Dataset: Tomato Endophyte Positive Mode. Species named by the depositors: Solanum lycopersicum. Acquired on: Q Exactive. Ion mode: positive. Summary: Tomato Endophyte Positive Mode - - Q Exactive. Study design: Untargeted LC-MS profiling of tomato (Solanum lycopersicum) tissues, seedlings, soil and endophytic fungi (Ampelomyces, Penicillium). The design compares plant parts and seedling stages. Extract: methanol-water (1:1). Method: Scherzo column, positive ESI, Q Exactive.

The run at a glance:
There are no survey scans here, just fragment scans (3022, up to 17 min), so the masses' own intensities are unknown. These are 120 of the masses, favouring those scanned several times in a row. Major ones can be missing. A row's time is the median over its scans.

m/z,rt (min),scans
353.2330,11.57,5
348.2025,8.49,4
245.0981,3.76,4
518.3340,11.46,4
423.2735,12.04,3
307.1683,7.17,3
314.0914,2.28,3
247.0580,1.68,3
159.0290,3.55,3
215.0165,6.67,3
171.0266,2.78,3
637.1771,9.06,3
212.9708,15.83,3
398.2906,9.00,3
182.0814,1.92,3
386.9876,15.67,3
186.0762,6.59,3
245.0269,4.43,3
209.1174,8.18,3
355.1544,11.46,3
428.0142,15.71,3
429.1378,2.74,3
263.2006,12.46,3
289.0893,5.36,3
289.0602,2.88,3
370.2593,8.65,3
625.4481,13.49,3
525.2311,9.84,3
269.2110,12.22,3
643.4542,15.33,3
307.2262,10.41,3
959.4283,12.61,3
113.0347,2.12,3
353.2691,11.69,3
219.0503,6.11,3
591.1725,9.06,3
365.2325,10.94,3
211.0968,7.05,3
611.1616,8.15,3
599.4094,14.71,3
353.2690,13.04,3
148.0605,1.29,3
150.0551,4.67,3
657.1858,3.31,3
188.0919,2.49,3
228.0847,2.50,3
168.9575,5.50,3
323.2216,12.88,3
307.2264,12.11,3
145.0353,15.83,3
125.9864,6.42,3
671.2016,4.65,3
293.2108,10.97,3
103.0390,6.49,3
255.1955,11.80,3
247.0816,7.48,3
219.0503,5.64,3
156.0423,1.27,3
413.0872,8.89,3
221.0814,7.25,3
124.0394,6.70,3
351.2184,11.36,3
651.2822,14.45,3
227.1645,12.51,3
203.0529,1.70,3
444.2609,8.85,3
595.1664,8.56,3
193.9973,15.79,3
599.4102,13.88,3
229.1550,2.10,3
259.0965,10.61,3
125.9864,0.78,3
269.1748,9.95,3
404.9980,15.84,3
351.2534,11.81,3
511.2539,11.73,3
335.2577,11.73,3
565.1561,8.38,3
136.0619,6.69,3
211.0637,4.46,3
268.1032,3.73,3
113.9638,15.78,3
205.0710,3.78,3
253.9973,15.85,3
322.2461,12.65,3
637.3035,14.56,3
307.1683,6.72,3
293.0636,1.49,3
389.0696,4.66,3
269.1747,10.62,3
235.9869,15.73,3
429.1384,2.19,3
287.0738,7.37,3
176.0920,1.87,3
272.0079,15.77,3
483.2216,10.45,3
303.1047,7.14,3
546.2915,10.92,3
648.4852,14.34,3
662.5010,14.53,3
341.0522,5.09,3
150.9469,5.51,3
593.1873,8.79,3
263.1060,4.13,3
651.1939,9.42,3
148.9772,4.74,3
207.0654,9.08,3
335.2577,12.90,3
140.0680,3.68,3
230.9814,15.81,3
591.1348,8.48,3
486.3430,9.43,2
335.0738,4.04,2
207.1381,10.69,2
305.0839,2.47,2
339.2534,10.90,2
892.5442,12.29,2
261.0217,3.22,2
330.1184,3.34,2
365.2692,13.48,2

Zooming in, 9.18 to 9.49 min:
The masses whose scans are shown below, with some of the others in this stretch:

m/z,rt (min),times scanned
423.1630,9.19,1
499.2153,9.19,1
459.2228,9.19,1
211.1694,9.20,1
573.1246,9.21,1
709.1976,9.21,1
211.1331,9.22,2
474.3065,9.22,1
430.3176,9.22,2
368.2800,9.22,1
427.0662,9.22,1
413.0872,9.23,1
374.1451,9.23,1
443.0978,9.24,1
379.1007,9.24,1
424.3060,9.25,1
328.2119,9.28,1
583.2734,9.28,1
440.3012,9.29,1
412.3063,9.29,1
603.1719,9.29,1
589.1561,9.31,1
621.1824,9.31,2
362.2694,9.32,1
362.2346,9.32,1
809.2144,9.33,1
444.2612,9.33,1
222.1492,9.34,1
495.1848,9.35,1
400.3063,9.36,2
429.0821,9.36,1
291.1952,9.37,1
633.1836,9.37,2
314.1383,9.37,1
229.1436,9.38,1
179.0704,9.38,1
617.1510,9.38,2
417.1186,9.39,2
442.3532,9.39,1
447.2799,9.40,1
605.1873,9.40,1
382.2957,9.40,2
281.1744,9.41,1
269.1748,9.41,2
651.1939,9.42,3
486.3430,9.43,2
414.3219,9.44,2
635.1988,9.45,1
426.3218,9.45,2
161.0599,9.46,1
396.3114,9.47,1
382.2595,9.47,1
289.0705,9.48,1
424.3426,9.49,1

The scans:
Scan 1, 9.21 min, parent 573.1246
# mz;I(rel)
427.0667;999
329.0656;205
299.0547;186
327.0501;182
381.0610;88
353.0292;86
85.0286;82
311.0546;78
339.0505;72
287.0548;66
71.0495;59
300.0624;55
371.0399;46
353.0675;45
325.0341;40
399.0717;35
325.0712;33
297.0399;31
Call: Ion formula C27H25O14+; adduct and structure open.
Peak assignments: 427.0667 C21H15O10+ | 381.0610 C20H13O8+ | 371.0399 C18H11O9+ | 353.0675 C19H13O7+ | 339.0505 C18H11O7+ | 329.0656 C17H13O7+ | 327.0501 C17H11O7+ | 311.0546 C17H11O6+ | 299.0547 C16H11O6+ | 287.0548 C15H11O6+ | 85.0286 C4H5O2+ | 71.0495 C4H7O+

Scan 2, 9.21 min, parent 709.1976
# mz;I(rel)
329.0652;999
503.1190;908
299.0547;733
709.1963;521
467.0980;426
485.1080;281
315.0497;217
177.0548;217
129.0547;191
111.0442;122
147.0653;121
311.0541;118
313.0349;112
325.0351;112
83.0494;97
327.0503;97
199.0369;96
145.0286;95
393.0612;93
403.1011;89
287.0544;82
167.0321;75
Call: Likely formula C32H36O18 ([M+H]+, ion C32H37O18+).
Peak assignments: 709.1963 precursor | 503.1190 C24H23O12+ | 485.1080 C24H21O11+ | 467.0980 C24H19O10+ | 403.1011 C20H19O9+ | 393.0612 C21H13O8+ | 329.0652 C17H13O7+ | 327.0503 C17H11O7+ | 325.0351 C17H9O7+ | 315.0497 C16H11O7+ | 313.0349 C16H9O7+ | 311.0541 C17H11O6+ | 299.0547 C16H11O6+ | 287.0544 C15H11O6+ | 177.0548 C10H9O3+ | 147.0653 C6H11O4+ | 145.0286 C9H5O2+ | 129.0547 C6H9O3+ | 111.0442 C6H7O2+ | 83.0494 C5H7O+

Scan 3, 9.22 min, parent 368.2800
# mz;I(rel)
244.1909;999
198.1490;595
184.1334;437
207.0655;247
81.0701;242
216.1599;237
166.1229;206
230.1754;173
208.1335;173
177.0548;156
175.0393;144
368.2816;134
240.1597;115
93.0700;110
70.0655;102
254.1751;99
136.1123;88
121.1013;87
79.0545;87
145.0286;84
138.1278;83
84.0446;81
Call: Ion formula probably C21H38NO4+.
Peak assignments: 368.2816 precursor | 254.1751 C14H24NO3+ | 244.1909 C13H26NO3+ | 240.1597 C13H22NO3+ | 230.1754 C12H24NO3+ | 216.1599 C11H22NO3+ | 208.1335 C12H18NO2+ | 198.1490 C11H20NO2+ | 184.1334 C10H18NO2+ | 177.0548 C10H9O3+ | 166.1229 C10H16NO+ | 145.0286 C9H5O2+ | 138.1278 C9H16N+ | 136.1123 C9H14N+ | 121.1013 C9H13+ | 93.0700 C7H9+ | 84.0446 C4H6NO+ | 81.0701 C6H9+ | 79.0545 C6H7+ | 70.0655 C4H8N+

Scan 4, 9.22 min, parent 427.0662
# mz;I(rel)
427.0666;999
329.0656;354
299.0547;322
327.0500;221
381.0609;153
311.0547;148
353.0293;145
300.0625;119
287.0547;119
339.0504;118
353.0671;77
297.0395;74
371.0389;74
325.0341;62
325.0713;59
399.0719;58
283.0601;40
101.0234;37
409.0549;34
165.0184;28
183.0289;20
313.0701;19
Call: Ion formula C21H15O10+; adduct and structure open.
Peak assignments: 427.0666 precursor | 409.0549 C21H13O9+ (H2O lost) | 399.0719 C20H15O9+ (CO lost) | 381.0609 C20H13O8+ (CH2O2 lost) | 371.0389 C18H11O9+ (C3H4O lost) | 353.0671 C19H13O7+ (C2H2O3 lost) | 339.0504 C18H11O7+ (C3H4O3 lost) | 329.0656 C17H13O7+ (C4H2O3 lost) | 327.0500 C17H11O7+ | 325.0713 C18H13O6+ | 325.0341 C17H9O7+ | 313.0701 C17H13O6+ | 311.0547 C17H11O6+ | 300.0625 C16H12O6+• | 299.0547 C16H11O6+ | 297.0395 C16H9O6+ | 287.0547 C15H11O6+ | 283.0601 C16H11O5+ | 183.0289 C8H7O5+ | 165.0184 C8H5O4+ | 101.0234 C4H5O3+

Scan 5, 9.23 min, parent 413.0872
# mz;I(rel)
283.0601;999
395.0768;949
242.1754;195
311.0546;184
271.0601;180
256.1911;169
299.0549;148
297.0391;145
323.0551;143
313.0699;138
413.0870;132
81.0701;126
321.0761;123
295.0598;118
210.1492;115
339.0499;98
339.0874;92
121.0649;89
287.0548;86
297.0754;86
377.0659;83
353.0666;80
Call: Ion formula C21H17O9+; adduct and structure open. May be an in-source fragment.
Peak assignments: 413.0870 precursor | 395.0768 C21H15O8+ (H2O lost) | 377.0659 C21H13O7+ (2 H2O lost) | 353.0666 C19H13O7+ (C2H4O2 lost) | 339.0874 C19H15O6+ (C2H2O3 lost) | 339.0499 C18H11O7+ (C3H6O2 lost) | 323.0551 C18H11O6+ (C3H6O3 lost) | 321.0761 C19H13O5+ (C2H4O4 lost) | 313.0699 C17H13O6+ | 311.0546 C17H11O6+ | 299.0549 C16H11O6+ | 297.0754 C17H13O5+ | 297.0391 C16H9O6+ | 295.0598 C17H11O5+ | 287.0548 C15H11O6+ | 283.0601 C16H11O5+ | 271.0601 C15H11O5+ | 121.0649 C8H9O+ | 81.0701 C6H9+

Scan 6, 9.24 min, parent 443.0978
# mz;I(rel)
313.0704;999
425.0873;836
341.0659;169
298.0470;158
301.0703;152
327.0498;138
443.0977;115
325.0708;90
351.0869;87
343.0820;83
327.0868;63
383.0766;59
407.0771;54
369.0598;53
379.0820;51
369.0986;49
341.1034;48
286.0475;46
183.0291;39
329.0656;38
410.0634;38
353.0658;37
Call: Ion formula C22H19O10+; adduct and structure open.
Peak assignments: 443.0977 precursor | 425.0873 C22H17O9+ (H2O lost) | 407.0771 C22H15O8+ (2 H2O lost) | 383.0766 C20H15O8+ (C2H4O2 lost) | 379.0820 C21H15O7+ (CH2O2 + H2O lost) | 369.0986 C20H17O7+ (C2H2O3 lost) | 369.0598 C19H13O8+ (C3H6O2 lost) | 351.0869 C20H15O6+ (C2H4O4 lost) | 343.0820 C18H15O7+ | 341.1034 C19H17O6+ | 341.0659 C18H13O7+ | 327.0868 C18H15O6+ | 327.0498 C17H11O7+ | 325.0708 C18H13O6+ | 313.0704 C17H13O6+ | 301.0703 C16H13O6+ | 298.0470 C16H10O6+•

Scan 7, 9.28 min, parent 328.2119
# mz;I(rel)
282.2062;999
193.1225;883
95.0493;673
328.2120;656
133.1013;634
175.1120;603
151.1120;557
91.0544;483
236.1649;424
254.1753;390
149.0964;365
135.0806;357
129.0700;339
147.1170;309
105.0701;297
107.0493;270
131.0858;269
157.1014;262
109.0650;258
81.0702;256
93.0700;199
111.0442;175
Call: Ion formula C17H30NO5+; adduct and structure open.
Peak assignments: 328.2120 precursor | 282.2062 C16H28NO3+ (CH2O2 lost) | 254.1753 C14H24NO3+ (C3H6O2 lost) | 236.1649 C14H22NO2+ (C3H8O3 lost) | 193.1225 C12H17O2+ | 175.1120 C12H15O+ | 157.1014 C12H13+ | 151.1120 C10H15O+ | 149.0964 C10H13O+ | 147.1170 C11H15+ | 135.0806 C9H11O+ | 133.1013 C10H13+ | 131.0858 C10H11+ | 129.0700 C10H9+ | 111.0442 C6H7O2+ | 109.0650 C7H9O+ | 107.0493 C7H7O+ | 105.0701 C8H9+ | 95.0493 C6H7O+ | 93.0700 C7H9+ | 91.0544 C7H7+ | 81.0702 C6H9+

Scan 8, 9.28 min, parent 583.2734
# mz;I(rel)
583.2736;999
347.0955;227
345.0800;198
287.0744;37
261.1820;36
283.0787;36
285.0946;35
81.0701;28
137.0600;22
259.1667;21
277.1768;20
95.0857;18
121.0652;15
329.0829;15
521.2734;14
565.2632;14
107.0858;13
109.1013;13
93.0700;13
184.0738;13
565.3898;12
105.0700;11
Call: Likely formula C27H44O12 ([M+Na]+, ion C27H44NaO12+).
Peak assignments: 583.2736 precursor | 565.2632 C27H42NaO11+ (H2O lost) | 521.2734 C26H42NaO9+ (CH2O3 lost) | 347.0955 C12H20NaO10+ | 345.0800 C12H18NaO10+ | 287.0744 C10H16NaO8+ | 285.0946 C11H18NaO7+ | 283.0787 C11H16NaO7+ | 277.1768 C15H26NaO3+ | 261.1820 C15H26NaO2+ | 259.1667 C15H24NaO2+ | 137.0600 C8H9O2+ | 121.0652 C8H9O+ | 109.1013 C8H13+ | 107.0858 C8H11+ | 105.0700 C8H9+ | 95.0857 C7H11+ | 93.0700 C7H9+ | 81.0701 C6H9+

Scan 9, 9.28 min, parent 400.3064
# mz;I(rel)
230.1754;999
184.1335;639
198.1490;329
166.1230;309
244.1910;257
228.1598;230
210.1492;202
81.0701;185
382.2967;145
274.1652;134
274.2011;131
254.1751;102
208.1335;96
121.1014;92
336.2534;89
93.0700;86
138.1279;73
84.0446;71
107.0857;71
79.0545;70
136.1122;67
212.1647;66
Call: Likely formula C22H41NO5 ([M+H]+, ion C22H42NO5+).
Peak assignments: 382.2967 C22H40NO4+ (H2O lost) | 336.2534 C20H34NO3+ | 274.2011 C14H28NO4+ | 274.1652 C13H24NO5+ | 254.1751 C14H24NO3+ | 244.1910 C13H26NO3+ | 230.1754 C12H24NO3+ | 228.1598 C12H22NO3+ | 212.1647 C12H22NO2+ | 210.1492 C12H20NO2+ | 208.1335 C12H18NO2+ | 198.1490 C11H20NO2+ | 184.1335 C10H18NO2+ | 166.1230 C10H16NO+ | 138.1279 C9H16N+ | 136.1122 C9H14N+ | 121.1014 C9H13+ | 107.0857 C8H11+ | 93.0700 C7H9+ | 84.0446 C4H6NO+ | 81.0701 C6H9+ | 79.0545 C6H7+

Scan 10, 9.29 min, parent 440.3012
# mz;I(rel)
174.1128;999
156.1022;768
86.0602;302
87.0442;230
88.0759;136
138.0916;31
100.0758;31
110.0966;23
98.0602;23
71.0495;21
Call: Ion formula probably C24H42NO6+.
Peak assignments: 174.1128 C8H16NO3+ | 156.1022 C8H14NO2+ | 88.0759 C4H10NO+ | 87.0442 C4H7O2+ | 86.0602 C4H8NO+

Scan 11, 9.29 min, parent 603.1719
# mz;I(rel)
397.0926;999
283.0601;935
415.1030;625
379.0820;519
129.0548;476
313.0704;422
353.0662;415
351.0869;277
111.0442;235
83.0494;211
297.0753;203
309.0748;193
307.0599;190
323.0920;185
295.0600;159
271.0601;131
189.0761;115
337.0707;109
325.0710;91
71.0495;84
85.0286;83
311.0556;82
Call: Ion formula probably C29H31O14+. This ion alone may not settle the call.
Peak assignments: 415.1030 C21H19O9+ | 397.0926 C21H17O8+ | 379.0820 C21H15O7+ | 353.0662 C19H13O7+ | 351.0869 C20H15O6+ | 337.0707 C19H13O6+ | 325.0710 C18H13O6+ | 323.0920 C19H15O5+ | 313.0704 C17H13O6+ | 311.0556 C17H11O6+ | 309.0748 C18H13O5+ | 307.0599 C18H11O5+ | 297.0753 C17H13O5+ | 295.0600 C17H11O5+ | 283.0601 C16H11O5+ | 271.0601 C15H11O5+ | 189.0761 C8H13O5+ | 129.0548 C6H9O3+ | 111.0442 C6H7O2+ | 85.0286 C4H5O2+ | 83.0494 C5H7O+ | 71.0495 C4H7O+

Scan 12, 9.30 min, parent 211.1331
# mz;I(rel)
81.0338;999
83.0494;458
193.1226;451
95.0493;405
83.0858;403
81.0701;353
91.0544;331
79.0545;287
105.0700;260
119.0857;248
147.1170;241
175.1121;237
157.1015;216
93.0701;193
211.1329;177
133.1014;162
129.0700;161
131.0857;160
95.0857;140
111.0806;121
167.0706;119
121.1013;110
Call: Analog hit: Brassylic acid | O=C(O)CCCCCCCCCCCC(=O)O | [M+H-H2O]+ | delta -16.0313 | -CH4. That gives C12H19O3+. Treat the relationship as a lead only.
Peak assignments: 211.1329 precursor | 193.1226 C12H17O2+ (H2O lost) | 175.1121 C12H15O+ (2 H2O lost) | 157.1015 C12H13+ (3 H2O lost) | 147.1170 C11H15+ (CH2O2 + H2O lost) | 133.1014 C10H13+ (C2H6O3 lost) | 131.0857 C10H11+ | 129.0700 C10H9+ | 121.1013 C9H13+ (C3H6O3 lost) | 119.0857 C9H11+ (C3H8O3 lost) | 111.0806 C7H11O+ | 105.0700 C8H9+ | 95.0857 C7H11+ | 95.0493 C6H7O+ | 93.0701 C7H9+ | 91.0544 C7H7+ | 83.0858 C6H11+ | 83.0494 C5H7O+ | 81.0701 C6H9+ | 81.0338 C5H5O+ | 79.0545 C6H7+

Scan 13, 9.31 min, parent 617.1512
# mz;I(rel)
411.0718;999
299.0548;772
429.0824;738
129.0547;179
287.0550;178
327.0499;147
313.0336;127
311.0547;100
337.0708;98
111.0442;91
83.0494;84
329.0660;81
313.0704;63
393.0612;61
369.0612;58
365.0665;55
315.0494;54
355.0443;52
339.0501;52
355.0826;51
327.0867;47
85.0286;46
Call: Likely formula C29H28O15 ([M+H]+, ion C29H29O15+).
Peak assignments: 429.0824 C21H17O10+ | 411.0718 C21H15O9+ | 393.0612 C21H13O8+ | 369.0612 C19H13O8+ | 365.0665 C20H13O7+ | 355.0826 C19H15O7+ | 355.0443 C18H11O8+ | 339.0501 C18H11O7+ | 337.0708 C19H13O6+ | 329.0660 C17H13O7+ | 327.0867 C18H15O6+ | 327.0499 C17H11O7+ | 315.0494 C16H11O7+ | 313.0704 C17H13O6+ | 313.0336 C16H9O7+ | 311.0547 C17H11O6+ | 299.0548 C16H11O6+ | 287.0550 C15H11O6+ | 129.0547 C6H9O3+ | 111.0442 C6H7O2+ | 85.0286 C4H5O2+ | 83.0494 C5H7O+

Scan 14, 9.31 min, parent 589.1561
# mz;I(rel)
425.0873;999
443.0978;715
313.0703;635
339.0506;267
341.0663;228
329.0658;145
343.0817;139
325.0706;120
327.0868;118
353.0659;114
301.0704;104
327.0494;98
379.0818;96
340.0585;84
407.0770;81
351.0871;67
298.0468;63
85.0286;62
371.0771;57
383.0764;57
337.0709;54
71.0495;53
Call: Likely formula C28H28O14 ([M+H]+, ion C28H29O14+).
Peak assignments: 443.0978 C22H19O10+ | 425.0873 C22H17O9+ | 407.0770 C22H15O8+ | 383.0764 C20H15O8+ | 379.0818 C21H15O7+ | 371.0771 C19H15O8+ | 353.0659 C19H13O7+ | 351.0871 C20H15O6+ | 343.0817 C18H15O7+ | 341.0663 C18H13O7+ | 339.0506 C18H11O7+ | 337.0709 C19H13O6+ | 329.0658 C17H13O7+ | 327.0868 C18H15O6+ | 327.0494 C17H11O7+ | 325.0706 C18H13O6+ | 313.0703 C17H13O6+ | 301.0704 C16H13O6+ | 85.0286 C4H5O2+ | 71.0495 C4H7O+

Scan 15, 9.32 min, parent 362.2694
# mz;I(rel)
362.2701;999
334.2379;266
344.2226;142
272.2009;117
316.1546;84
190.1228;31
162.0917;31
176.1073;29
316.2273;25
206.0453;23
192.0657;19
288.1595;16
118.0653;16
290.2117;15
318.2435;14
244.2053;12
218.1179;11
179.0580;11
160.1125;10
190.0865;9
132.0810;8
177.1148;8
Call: Ion formula C22H36NO3+; adduct and structure open.
Peak assignments: 362.2701 precursor | 334.2379 C20H32NO3+ (C2H4 lost) | 318.2435 C20H32NO2+ (C2H4O lost) | 316.2273 C20H30NO2+ (C2H6O lost) | 290.2117 C18H28NO2+ (C4H8O lost) | 272.2009 C18H26NO+ (C4H10O2 lost) | 244.2053 C17H26N+ | 218.1179 C13H16NO2+ | 192.0657 C10H10NO3+ | 190.1228 C12H16NO+ | 176.1073 C11H14NO+ | 162.0917 C10H12NO+ | 118.0653 C8H8N+

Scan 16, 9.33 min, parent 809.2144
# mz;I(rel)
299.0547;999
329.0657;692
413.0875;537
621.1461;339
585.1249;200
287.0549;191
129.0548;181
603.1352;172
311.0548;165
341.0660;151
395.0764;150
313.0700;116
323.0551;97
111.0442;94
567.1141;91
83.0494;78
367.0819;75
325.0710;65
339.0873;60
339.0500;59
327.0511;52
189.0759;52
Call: Likely formula C36H40O21 ([M+H]+, ion C36H41O21+).
Peak assignments: 621.1461 C28H29O16+ | 603.1352 C28H27O15+ | 585.1249 C28H25O14+ | 567.1141 C28H23O13+ | 413.0875 C21H17O9+ | 395.0764 C21H15O8+ | 367.0819 C20H15O7+ | 341.0660 C18H13O7+ | 339.0873 C19H15O6+ | 339.0500 C18H11O7+ | 329.0657 C17H13O7+ | 327.0511 C17H11O7+ | 325.0710 C18H13O6+ | 323.0551 C18H11O6+ | 313.0700 C17H13O6+ | 311.0548 C17H11O6+ | 299.0547 C16H11O6+ | 287.0549 C15H11O6+ | 189.0759 C8H13O5+ | 129.0548 C6H9O3+ | 111.0442 C6H7O2+ | 83.0494 C5H7O+

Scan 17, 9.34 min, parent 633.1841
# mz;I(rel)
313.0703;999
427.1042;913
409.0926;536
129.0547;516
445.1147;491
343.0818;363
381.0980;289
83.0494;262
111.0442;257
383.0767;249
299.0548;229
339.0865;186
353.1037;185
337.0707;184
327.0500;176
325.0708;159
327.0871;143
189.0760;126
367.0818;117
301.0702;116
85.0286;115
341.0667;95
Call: Likely formula C30H32O15 ([M+H]+, ion C30H33O15+). Class: Flavonoids.
Peak assignments: 445.1147 C22H21O10+ | 427.1042 C22H19O9+ | 409.0926 C22H17O8+ | 383.0767 C20H15O8+ | 381.0980 C21H17O7+ | 367.0818 C20H15O7+ | 353.1037 C20H17O6+ | 343.0818 C18H15O7+ | 341.0667 C18H13O7+ | 339.0865 C19H15O6+ | 337.0707 C19H13O6+ | 327.0871 C18H15O6+ | 327.0500 C17H11O7+ | 325.0708 C18H13O6+ | 313.0703 C17H13O6+ | 301.0702 C16H13O6+ | 299.0548 C16H11O6+ | 189.0760 C8H13O5+ | 129.0547 C6H9O3+ | 111.0442 C6H7O2+ | 85.0286 C4H5O2+ | 83.0494 C5H7O+

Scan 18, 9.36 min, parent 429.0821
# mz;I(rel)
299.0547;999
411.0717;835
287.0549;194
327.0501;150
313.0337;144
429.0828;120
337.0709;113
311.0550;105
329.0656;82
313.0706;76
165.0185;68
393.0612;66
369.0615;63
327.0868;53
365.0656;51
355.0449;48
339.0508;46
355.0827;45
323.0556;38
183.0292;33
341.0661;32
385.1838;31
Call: Ion formula C21H17O10+; adduct and structure open.
Peak assignments: 429.0828 precursor | 411.0717 C21H15O9+ (H2O lost) | 393.0612 C21H13O8+ (2 H2O lost) | 369.0615 C19H13O8+ (C2H4O2 lost) | 365.0656 C20H13O7+ (CH2O2 + H2O lost) | 355.0827 C19H15O7+ (C2H2O3 lost) | 355.0449 C18H11O8+ (C3H6O2 lost) | 339.0508 C18H11O7+ (C3H6O3 lost) | 337.0709 C19H13O6+ (C2H4O4 lost) | 329.0656 C17H13O7+ | 327.0868 C18H15O6+ | 327.0501 C17H11O7+ | 313.0706 C17H13O6+ | 313.0337 C16H9O7+ | 311.0550 C17H11O6+ | 299.0547 C16H11O6+ | 287.0549 C15H11O6+ | 165.0185 C8H5O4+

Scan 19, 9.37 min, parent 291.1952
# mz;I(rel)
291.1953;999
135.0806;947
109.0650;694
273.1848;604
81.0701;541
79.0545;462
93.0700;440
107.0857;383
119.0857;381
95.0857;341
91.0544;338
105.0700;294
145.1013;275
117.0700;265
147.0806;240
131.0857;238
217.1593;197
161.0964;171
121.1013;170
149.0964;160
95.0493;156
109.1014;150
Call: Ion formula C18H27O3+; adduct and structure open.
Peak assignments: 291.1953 precursor | 273.1848 C18H25O2+ (H2O lost) | 217.1593 C15H21O+ (C3H6O2 lost) | 161.0964 C11H13O+ | 149.0964 C10H13O+ | 147.0806 C10H11O+ | 145.1013 C11H13+ | 135.0806 C9H11O+ | 131.0857 C10H11+ | 121.1013 C9H13+ | 119.0857 C9H11+ | 117.0700 C9H9+ | 109.1014 C8H13+ | 109.0650 C7H9O+ | 107.0857 C8H11+ | 105.0700 C8H9+ | 95.0857 C7H11+ | 95.0493 C6H7O+ | 93.0700 C7H9+ | 91.0544 C7H7+ | 81.0701 C6H9+ | 79.0545 C6H7+

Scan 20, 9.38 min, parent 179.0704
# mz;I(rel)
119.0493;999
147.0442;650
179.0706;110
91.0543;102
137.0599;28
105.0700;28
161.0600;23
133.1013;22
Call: [M+H]+ of C10H10O3; probably Methyl 4-hydroxycinnamate, COC(=O)C=Cc1ccc(O)cc1 or a near isomer.
Peak assignments: 179.0706 precursor | 147.0442 C9H7O2+ (CH4O lost) | 119.0493 C8H7O+ (C2H4O2 lost) | 91.0543 C7H7+ (C3H4O3 lost)
Ranked candidates for C10H10O3 [M+H]+: Methyl 4-hydroxycinnamate, COC(=O)C=Cc1ccc(O)cc1: 0.32 | methyl (2E)-3-(3-hydroxyphenyl)acrylate, COC(=O)C=Cc1cccc(O)c1: 0.04 | something else: 0.64

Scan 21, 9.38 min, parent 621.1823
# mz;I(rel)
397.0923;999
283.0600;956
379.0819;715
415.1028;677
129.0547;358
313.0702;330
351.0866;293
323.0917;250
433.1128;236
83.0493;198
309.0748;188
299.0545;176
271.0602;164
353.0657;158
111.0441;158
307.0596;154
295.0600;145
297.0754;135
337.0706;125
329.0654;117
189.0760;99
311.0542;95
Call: Likely formula C29H32O15 ([M+H]+, ion C29H33O15+).
Peak assignments: 433.1128 C21H21O10+ | 415.1028 C21H19O9+ | 397.0923 C21H17O8+ | 379.0819 C21H15O7+ | 353.0657 C19H13O7+ | 351.0866 C20H15O6+ | 337.0706 C19H13O6+ | 329.0654 C17H13O7+ | 323.0917 C19H15O5+ | 313.0702 C17H13O6+ | 311.0542 C17H11O6+ | 309.0748 C18H13O5+ | 307.0596 C18H11O5+ | 299.0545 C16H11O6+ | 297.0754 C17H13O5+ | 295.0600 C17H11O5+ | 283.0600 C16H11O5+ | 271.0602 C15H11O5+ | 189.0760 C8H13O5+ | 129.0547 C6H9O3+ | 111.0441 C6H7O2+ | 83.0493 C5H7O+

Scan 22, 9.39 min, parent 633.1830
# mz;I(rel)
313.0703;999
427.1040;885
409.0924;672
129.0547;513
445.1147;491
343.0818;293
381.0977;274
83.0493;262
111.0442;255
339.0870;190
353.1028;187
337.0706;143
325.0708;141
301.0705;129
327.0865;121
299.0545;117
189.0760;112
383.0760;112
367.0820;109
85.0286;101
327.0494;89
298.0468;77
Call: Likely formula C30H32O15 ([M+H]+, ion C30H33O15+).
Peak assignments: 445.1147 C22H21O10+ | 427.1040 C22H19O9+ | 409.0924 C22H17O8+ | 383.0760 C20H15O8+ | 381.0977 C21H17O7+ | 367.0820 C20H15O7+ | 353.1028 C20H17O6+ | 343.0818 C18H15O7+ | 339.0870 C19H15O6+ | 337.0706 C19H13O6+ | 327.0865 C18H15O6+ | 327.0494 C17H11O7+ | 325.0708 C18H13O6+ | 313.0703 C17H13O6+ | 301.0705 C16H13O6+ | 299.0545 C16H11O6+ | 189.0760 C8H13O5+ | 129.0547 C6H9O3+ | 111.0442 C6H7O2+ | 85.0286 C4H5O2+ | 83.0493 C5H7O+

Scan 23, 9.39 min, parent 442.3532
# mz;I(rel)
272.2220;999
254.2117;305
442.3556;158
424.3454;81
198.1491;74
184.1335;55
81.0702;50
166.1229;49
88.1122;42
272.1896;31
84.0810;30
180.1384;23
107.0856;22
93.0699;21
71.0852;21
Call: Ion formula probably C25H48NO5+.
Peak assignments: 442.3556 precursor | 272.2220 C15H30NO3+ | 254.2117 C15H28NO2+ | 198.1491 C11H20NO2+ | 184.1335 C10H18NO2+ | 166.1229 C10H16NO+ | 88.1122 C5H14N+ | 81.0702 C6H9+

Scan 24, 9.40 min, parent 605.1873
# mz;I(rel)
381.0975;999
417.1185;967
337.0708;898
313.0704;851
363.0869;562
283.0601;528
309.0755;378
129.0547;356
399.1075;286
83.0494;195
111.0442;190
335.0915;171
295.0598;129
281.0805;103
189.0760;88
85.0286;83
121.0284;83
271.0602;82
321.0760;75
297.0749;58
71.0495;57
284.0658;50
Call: Likely formula C29H32O14 ([M+H]+, ion C29H33O14+).
Peak assignments: 417.1185 C21H21O9+ | 399.1075 C21H19O8+ | 381.0975 C21H17O7+ | 363.0869 C21H15O6+ | 337.0708 C19H13O6+ | 335.0915 C20H15O5+ | 321.0760 C19H13O5+ | 313.0704 C17H13O6+ | 309.0755 C18H13O5+ | 297.0749 C17H13O5+ | 295.0598 C17H11O5+ | 283.0601 C16H11O5+ | 281.0805 C17H13O4+ | 271.0602 C15H11O5+ | 189.0760 C8H13O5+ | 129.0547 C6H9O3+ | 121.0284 C7H5O2+ | 111.0442 C6H7O2+ | 85.0286 C4H5O2+ | 83.0494 C5H7O+ | 71.0495 C4H7O+

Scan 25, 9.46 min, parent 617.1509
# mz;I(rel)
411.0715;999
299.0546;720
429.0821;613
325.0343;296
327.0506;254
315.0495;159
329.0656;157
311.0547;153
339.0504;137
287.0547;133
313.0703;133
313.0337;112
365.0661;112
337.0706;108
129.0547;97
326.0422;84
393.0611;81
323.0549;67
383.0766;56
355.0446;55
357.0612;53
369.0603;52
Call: Likely formula C29H28O15 ([M+H]+, ion C29H29O15+). Class: Flavonoids.
Peak assignments: 429.0821 C21H17O10+ | 411.0715 C21H15O9+ | 393.0611 C21H13O8+ | 383.0766 C20H15O8+ | 369.0603 C19H13O8+ | 365.0661 C20H13O7+ | 357.0612 C18H13O8+ | 355.0446 C18H11O8+ | 339.0504 C18H11O7+ | 337.0706 C19H13O6+ | 329.0656 C17H13O7+ | 327.0506 C17H11O7+ | 325.0343 C17H9O7+ | 323.0549 C18H11O6+ | 315.0495 C16H11O7+ | 313.0703 C17H13O6+ | 313.0337 C16H9O7+ | 311.0547 C17H11O6+ | 299.0546 C16H11O6+ | 287.0547 C15H11O6+ | 129.0547 C6H9O3+

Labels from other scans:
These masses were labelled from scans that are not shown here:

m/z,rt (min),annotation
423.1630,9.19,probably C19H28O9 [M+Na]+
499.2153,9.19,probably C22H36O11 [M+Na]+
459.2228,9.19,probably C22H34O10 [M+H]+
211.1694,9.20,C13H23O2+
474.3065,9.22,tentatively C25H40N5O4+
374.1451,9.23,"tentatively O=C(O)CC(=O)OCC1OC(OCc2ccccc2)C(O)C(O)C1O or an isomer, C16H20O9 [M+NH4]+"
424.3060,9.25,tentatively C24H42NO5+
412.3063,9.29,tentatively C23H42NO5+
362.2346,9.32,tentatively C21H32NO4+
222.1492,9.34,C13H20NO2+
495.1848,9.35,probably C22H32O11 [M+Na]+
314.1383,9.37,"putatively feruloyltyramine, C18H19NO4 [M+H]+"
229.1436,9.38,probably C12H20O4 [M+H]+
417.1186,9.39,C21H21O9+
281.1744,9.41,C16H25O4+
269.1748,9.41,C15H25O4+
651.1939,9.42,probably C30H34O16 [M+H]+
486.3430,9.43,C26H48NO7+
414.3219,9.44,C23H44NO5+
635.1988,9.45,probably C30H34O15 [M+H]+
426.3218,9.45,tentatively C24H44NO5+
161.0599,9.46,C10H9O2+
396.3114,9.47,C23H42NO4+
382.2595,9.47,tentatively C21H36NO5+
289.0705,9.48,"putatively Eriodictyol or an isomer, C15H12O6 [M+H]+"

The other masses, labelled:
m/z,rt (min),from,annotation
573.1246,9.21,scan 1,C27H25O14+
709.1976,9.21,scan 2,probably C32H36O18 [M+H]+
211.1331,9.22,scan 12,C12H19O3+
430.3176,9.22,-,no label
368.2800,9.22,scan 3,tentatively C21H38NO4+
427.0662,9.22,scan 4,C21H15O10+
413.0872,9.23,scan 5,C21H17O9+
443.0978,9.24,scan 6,C22H19O10+
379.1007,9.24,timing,probably [M+Na]+ of the molecule that gives 374.1451 (tentatively O=C(O)CC(=O)OCC1OC(OCc2ccccc2)C(O)C(O)C1O or an isomer)
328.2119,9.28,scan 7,C17H30NO5+
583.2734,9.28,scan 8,probably C27H44O12 [M+Na]+
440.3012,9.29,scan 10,tentatively C24H42NO6+
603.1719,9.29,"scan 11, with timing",probably [M+H-H2O]+ of the molecule that gives 621.1824 (C29H32O15)
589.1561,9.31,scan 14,probably C28H28O14 [M+H]+
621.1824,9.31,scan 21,probably C29H32O15 [M+H]+
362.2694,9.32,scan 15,C22H36NO3+
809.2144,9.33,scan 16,probably C36H40O21 [M+H]+
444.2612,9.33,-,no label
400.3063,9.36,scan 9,probably C22H41NO5 [M+H]+
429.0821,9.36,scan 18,C21H17O10+
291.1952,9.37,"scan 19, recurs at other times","C18H27O3+ (perhaps background, or a peak's tail)"
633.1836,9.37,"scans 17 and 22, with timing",probably [M+H-H2O]+ of the molecule that gives 651.1939 (C30H34O16)
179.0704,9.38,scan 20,"likely Methyl 4-hydroxycinnamate or an isomer, C10H10O3 [M+H]+"
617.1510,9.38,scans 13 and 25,probably C29H28O15 [M+H]+
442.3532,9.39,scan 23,tentatively C25H48NO5+
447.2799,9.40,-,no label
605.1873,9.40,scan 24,probably C29H32O14 [M+H]+
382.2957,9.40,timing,probably [M+H-H2O]+ of the molecule that gives 400.3063 (C22H41NO5)
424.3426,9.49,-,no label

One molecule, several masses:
- At 9.23 min, 2 masses probably come from one molecule, tentatively O=C(O)CC(=O)OCC1OC(OCc2ccccc2)C(O)C(O)C1O or an isomer (C16H20O9): 374.1451 [M+NH4]+ and 379.1007 [M+Na]+.
- At 9.31 min, 2 masses probably come from one molecule, C29H32O15: 621.1824 [M+H]+ and 603.1719 [M+H-H2O]+.
- At 9.36 min, 2 masses probably come from one molecule, C22H41NO5: 400.3063 [M+H]+ and 382.2957 [M+H-H2O]+.
- At 9.42 min, 2 masses probably come from one molecule, C30H34O16: 651.1939 [M+H]+ and 633.1836 [M+H-H2O]+.